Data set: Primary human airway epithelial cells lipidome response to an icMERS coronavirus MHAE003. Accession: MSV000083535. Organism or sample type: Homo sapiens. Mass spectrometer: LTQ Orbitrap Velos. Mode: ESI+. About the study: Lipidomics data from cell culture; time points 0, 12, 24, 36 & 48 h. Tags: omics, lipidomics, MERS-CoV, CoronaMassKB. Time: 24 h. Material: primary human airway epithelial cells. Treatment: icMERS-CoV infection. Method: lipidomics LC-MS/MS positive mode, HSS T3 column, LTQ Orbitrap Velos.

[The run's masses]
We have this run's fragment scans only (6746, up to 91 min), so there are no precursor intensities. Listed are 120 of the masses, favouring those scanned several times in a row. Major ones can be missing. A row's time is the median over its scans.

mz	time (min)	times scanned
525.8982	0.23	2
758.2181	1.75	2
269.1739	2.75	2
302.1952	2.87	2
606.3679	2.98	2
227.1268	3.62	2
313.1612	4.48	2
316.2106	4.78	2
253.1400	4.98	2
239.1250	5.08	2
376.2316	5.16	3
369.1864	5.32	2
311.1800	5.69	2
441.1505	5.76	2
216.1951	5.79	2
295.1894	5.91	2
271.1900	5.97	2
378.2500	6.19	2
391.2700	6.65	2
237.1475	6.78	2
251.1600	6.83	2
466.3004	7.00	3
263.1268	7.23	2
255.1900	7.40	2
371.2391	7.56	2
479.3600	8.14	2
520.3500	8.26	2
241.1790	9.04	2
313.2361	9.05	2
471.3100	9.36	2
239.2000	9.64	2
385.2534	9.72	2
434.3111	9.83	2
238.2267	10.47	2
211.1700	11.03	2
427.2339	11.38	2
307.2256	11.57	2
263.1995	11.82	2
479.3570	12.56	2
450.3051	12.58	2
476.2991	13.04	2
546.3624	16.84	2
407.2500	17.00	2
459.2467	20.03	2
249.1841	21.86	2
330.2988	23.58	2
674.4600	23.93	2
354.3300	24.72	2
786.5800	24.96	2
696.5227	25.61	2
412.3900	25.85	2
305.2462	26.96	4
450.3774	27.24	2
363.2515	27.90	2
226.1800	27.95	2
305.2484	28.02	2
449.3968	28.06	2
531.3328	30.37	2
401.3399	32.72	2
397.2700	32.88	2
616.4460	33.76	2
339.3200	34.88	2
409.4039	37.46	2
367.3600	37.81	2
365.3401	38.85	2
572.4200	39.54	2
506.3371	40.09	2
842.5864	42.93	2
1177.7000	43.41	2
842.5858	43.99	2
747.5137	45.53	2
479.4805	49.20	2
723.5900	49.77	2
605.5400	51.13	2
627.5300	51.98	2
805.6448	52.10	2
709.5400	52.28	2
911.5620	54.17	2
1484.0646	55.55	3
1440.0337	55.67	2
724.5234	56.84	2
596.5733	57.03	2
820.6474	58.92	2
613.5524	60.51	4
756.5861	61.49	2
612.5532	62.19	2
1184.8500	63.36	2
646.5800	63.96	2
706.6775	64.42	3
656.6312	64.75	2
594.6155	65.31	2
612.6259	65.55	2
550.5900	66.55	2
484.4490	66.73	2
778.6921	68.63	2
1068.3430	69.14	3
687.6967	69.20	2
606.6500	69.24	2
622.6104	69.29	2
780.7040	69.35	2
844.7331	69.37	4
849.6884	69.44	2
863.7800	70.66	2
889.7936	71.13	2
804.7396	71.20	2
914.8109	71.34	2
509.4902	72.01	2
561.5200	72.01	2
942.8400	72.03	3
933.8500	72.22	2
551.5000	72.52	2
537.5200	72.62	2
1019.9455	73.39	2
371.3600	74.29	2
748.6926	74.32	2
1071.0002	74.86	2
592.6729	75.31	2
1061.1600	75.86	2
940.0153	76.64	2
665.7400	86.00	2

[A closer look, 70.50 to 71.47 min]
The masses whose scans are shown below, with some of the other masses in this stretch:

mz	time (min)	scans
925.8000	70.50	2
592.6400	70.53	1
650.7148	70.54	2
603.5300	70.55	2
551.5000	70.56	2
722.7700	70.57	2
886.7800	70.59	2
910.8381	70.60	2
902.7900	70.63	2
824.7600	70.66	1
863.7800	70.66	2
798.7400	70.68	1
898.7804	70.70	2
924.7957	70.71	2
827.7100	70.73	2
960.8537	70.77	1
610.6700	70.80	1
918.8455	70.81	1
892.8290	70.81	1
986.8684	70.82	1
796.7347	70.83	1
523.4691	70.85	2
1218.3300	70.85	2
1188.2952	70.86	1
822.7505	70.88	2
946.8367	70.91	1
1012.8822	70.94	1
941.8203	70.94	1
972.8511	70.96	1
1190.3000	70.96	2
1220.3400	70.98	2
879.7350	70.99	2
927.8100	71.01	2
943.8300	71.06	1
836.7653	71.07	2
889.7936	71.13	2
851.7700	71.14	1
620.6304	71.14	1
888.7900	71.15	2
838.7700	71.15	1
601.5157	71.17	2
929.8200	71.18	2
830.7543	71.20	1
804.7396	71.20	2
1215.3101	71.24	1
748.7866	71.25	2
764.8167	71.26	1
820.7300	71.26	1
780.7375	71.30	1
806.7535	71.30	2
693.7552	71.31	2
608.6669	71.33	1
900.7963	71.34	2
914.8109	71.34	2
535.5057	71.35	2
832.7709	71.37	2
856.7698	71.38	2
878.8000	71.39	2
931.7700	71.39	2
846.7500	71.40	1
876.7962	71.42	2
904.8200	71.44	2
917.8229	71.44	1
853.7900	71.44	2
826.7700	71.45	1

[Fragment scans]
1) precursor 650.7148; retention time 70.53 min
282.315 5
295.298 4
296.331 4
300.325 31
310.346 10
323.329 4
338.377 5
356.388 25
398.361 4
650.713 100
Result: Tentative formulas, best first: C44H92NO+ 0.72. Top candidate: [M+H]+ of C44H91NO. If C44H92NO+: fragments: 356.388 C23H50NO+, 310.346 C21H44N+, 300.325 C19H42NO+. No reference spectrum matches.

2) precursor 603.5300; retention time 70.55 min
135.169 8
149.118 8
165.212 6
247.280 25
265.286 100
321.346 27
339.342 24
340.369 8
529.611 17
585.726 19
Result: Ion formula C39H71O4+; adduct and structure open. A better scan would help confirm this.

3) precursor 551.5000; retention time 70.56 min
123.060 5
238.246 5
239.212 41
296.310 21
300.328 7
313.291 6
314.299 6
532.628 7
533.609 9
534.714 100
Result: Ion formula C35H67O4+; adduct and structure open. A better scan would help confirm this.

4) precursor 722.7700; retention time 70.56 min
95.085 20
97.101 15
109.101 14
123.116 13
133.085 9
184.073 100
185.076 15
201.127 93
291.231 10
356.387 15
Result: By mass alone: 123.116 C9H15+, 109.101 C8H13+, 97.101 C7H13+, 95.085 C7H11+. Formula: undetermined. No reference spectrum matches.

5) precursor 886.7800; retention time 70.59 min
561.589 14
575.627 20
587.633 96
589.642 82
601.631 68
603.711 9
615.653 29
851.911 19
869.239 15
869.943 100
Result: Ion formula probably C56H104NO6+.

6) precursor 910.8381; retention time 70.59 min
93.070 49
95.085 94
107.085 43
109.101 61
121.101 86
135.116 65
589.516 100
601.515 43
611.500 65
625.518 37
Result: By mass alone: 135.116 C10H15+, 121.101 C9H13+, 109.101 C8H13+, 95.085 C7H11+, 93.070 C7H9+. Formula: undetermined. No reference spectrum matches.

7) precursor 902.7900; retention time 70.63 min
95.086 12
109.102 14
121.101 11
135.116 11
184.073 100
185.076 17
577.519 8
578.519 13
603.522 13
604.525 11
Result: By mass alone: 135.116 C10H15+, 121.101 C9H13+, 109.102 C8H13+, 95.086 C7H11+. Formula: undetermined. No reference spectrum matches.

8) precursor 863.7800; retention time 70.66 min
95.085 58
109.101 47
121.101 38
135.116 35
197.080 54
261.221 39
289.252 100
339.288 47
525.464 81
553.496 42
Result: By mass alone: 135.116 C10H15+, 121.101 C9H13+, 109.101 C8H13+, 95.085 C7H11+. Formula: undetermined. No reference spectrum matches.

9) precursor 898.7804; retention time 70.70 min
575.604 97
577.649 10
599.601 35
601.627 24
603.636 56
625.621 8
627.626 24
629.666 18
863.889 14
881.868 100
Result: Assigned ions: 627.626 C40H83O4+, 601.627 C42H81O+. Ion formula probably C57H104NO6+.

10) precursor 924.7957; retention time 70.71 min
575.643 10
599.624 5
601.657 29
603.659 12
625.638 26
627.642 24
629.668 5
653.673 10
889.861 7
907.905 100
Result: Ion formula probably C59H106NO6+. Much of the strong signal is not assigned to this ion.

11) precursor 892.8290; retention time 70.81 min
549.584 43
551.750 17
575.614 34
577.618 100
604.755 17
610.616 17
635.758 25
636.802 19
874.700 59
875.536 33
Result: Ion formula probably C56H110NO6+.

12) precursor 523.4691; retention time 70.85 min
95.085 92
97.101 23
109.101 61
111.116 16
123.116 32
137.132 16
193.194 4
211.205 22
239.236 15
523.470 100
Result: Ion formula probably C33H63O4+.

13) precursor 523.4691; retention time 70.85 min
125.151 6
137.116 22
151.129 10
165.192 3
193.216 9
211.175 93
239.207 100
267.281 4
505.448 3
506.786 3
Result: Ion formula C33H63O4+; adduct and structure open. A better scan would help confirm this.

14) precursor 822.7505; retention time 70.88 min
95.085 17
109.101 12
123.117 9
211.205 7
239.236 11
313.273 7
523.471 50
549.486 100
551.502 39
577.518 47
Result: Peaks explained: 549.486 C35H65O4+, 523.471 C33H63O4+. [M+NH4]+ of TG 48:1, C51H96O6 (rule-based lipid annotation).

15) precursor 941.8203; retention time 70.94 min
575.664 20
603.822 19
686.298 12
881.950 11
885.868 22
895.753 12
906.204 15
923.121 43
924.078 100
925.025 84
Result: Ion formula probably C59H109N2O6+. Another ion of the same compound would help confirm this. Much of the strong signal is not assigned to this ion.

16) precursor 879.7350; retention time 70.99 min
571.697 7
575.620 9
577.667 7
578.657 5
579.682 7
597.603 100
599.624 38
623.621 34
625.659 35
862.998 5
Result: Ion formula C55H100NaO6+; adduct and structure open. A better scan would help confirm this.

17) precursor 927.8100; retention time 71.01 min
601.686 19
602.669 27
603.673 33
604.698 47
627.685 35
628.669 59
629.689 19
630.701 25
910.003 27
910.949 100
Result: Ion formula probably C59H108NO6+. What was isolated is the M+1 isotope of that ion.

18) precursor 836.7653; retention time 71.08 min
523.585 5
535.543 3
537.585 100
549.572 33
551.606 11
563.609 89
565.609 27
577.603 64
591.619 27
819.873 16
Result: Ion formula C52H102NO6+; adduct and structure open. Estimated probability 0.98. Likely class: Glycerolipids. A better scan would help confirm this.

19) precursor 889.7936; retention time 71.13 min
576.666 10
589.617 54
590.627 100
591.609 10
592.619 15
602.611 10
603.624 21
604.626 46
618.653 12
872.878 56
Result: Ion formula probably C55H105N2O6+. Another ion of the same compound would help confirm this.

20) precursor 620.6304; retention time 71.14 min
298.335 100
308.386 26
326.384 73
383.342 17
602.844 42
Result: Ion formula probably C41H82NO2+. A better scan would help confirm this.

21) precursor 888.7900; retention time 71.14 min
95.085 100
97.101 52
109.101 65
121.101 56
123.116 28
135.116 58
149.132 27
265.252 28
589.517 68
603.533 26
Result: By mass alone: 135.116 C10H15+, 121.101 C9H13+, 109.101 C8H13+, 97.101 C7H13+, 95.085 C7H11+. Formula: undetermined. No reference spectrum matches.

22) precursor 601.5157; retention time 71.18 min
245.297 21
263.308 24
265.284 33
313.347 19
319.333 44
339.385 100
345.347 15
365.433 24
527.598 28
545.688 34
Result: Ion formula C39H69O4+; adduct and structure open. A better scan would help confirm this.

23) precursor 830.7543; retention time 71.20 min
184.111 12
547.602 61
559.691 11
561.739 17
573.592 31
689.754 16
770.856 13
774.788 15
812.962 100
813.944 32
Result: Ion formula probably C53H100NO5+. A better scan would help confirm this.

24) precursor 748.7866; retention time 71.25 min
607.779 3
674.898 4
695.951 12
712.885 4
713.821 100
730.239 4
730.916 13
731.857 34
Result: Ion formula probably C50H102NO2+. A better scan would help confirm this. Much of the strong signal is not assigned to this ion.

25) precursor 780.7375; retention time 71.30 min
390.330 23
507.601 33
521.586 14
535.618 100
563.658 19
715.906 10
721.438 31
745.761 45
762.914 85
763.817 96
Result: Ion formula probably C49H98NO5+. A better scan would help confirm this.

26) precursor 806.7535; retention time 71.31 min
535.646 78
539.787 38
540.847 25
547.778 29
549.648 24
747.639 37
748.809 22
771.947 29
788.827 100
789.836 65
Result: Ion formula probably C51H100NO5+. A better scan would help confirm this.

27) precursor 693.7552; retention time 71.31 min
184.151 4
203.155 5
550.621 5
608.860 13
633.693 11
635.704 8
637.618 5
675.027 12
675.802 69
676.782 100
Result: Reads as inorganic or metal-containing ion. Estimated probability 0.65.

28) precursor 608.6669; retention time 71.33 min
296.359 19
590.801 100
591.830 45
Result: Ion formula probably C41H86NO+.

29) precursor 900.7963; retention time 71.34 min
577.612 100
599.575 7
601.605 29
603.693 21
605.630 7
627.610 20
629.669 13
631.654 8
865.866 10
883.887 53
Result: Ion formula probably C57H106NO6+.

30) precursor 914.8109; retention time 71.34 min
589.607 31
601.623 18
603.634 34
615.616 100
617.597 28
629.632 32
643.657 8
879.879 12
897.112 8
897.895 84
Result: Ion formula probably C58H108NO6+.

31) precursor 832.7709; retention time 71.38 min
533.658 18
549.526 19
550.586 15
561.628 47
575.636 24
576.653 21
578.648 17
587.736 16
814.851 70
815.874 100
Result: Ion formula probably C53H102NO5+.

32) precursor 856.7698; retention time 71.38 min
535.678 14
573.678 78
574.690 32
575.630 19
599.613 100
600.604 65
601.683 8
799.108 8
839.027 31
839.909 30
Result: Ion formula probably C55H102NO5+.

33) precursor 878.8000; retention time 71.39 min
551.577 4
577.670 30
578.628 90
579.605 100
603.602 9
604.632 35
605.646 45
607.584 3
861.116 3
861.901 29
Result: Ion formula probably C55H106NO6+. What was isolated is the M+2 isotope of that ion.

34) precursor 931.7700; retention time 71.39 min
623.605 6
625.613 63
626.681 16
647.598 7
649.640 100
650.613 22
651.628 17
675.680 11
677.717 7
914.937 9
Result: Ion formula C59H104NaO6+; adduct and structure open. A better scan would help confirm this.

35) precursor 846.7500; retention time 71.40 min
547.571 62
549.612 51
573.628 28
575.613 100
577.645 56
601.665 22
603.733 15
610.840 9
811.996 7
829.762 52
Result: Peaks explained: 601.665 C43H85+, 575.613 C40H79O+. Ion formula probably C53H100NO6+.

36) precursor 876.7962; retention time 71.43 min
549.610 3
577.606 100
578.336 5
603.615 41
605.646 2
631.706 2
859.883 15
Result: Ion formula C55H106NO6+; adduct and structure open. A better scan would help confirm this. Much of the strong signal is not assigned to this ion.

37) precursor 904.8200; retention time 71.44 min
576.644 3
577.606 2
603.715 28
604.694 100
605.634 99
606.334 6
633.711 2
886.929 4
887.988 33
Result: Ion formula probably C57H108NO6+. What was isolated is the M+2 isotope of that ion.

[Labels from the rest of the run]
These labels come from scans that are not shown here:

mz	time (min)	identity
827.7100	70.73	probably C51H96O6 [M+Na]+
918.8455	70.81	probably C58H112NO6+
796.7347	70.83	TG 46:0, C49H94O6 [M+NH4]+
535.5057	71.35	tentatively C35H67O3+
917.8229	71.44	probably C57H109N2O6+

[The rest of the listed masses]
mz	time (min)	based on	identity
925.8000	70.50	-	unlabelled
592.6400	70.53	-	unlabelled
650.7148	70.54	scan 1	unlabelled
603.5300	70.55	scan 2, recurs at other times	probably C39H71O4+ (perhaps background, or a peak's tail)
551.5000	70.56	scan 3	probably C35H67O4+
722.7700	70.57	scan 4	unlabelled
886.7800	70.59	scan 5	tentatively C56H104NO6+
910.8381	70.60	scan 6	unlabelled
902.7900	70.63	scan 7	unlabelled
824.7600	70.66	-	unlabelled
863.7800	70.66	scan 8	unlabelled
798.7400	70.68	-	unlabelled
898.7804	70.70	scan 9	tentatively C57H104NO6+
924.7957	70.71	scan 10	tentatively C59H106NO6+ (the spectrum may be mixed)
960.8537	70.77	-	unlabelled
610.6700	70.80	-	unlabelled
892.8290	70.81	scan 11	tentatively C56H110NO6+
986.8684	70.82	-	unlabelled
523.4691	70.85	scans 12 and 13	tentatively C33H63O4+
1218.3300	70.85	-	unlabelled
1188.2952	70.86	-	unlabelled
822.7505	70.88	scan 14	TG 48:1, C51H96O6 [M+NH4]+
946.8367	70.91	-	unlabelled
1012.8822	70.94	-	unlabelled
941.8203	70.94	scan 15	tentatively C59H109N2O6+ (the spectrum may be mixed)
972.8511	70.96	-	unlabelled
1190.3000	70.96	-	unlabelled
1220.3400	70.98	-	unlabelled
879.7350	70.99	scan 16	probably C55H100NaO6+
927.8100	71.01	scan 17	perhaps an isotope peak of C59H108NO6+
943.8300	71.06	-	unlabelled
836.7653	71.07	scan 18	probably C52H102NO6+
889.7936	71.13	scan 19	tentatively C55H105N2O6+
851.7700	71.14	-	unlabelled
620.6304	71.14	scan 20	tentatively C41H82NO2+
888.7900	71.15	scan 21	unlabelled
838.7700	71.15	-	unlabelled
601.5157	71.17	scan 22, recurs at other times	probably C39H69O4+ (perhaps background, or a peak's tail)
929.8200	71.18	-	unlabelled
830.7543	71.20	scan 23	tentatively C53H100NO5+
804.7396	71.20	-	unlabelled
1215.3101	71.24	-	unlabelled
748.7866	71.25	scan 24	tentatively C50H102NO2+ (the spectrum may be mixed)
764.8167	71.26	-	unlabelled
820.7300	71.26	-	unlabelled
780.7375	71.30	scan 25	tentatively C49H98NO5+
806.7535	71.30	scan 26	tentatively C51H100NO5+
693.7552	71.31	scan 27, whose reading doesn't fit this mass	unlabelled
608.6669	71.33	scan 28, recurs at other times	tentatively C41H86NO+ (perhaps background, or a peak's tail)
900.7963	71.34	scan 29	tentatively C57H106NO6+
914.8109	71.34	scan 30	tentatively C58H108NO6+
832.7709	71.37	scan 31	tentatively C53H102NO5+
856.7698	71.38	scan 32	tentatively C55H102NO5+
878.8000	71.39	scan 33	perhaps an isotope peak of C55H106NO6+
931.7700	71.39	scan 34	probably C59H104NaO6+
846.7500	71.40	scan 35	tentatively C53H100NO6+
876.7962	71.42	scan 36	probably C55H106NO6+ (the spectrum may be mixed)
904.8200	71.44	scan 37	perhaps an isotope peak of C57H108NO6+
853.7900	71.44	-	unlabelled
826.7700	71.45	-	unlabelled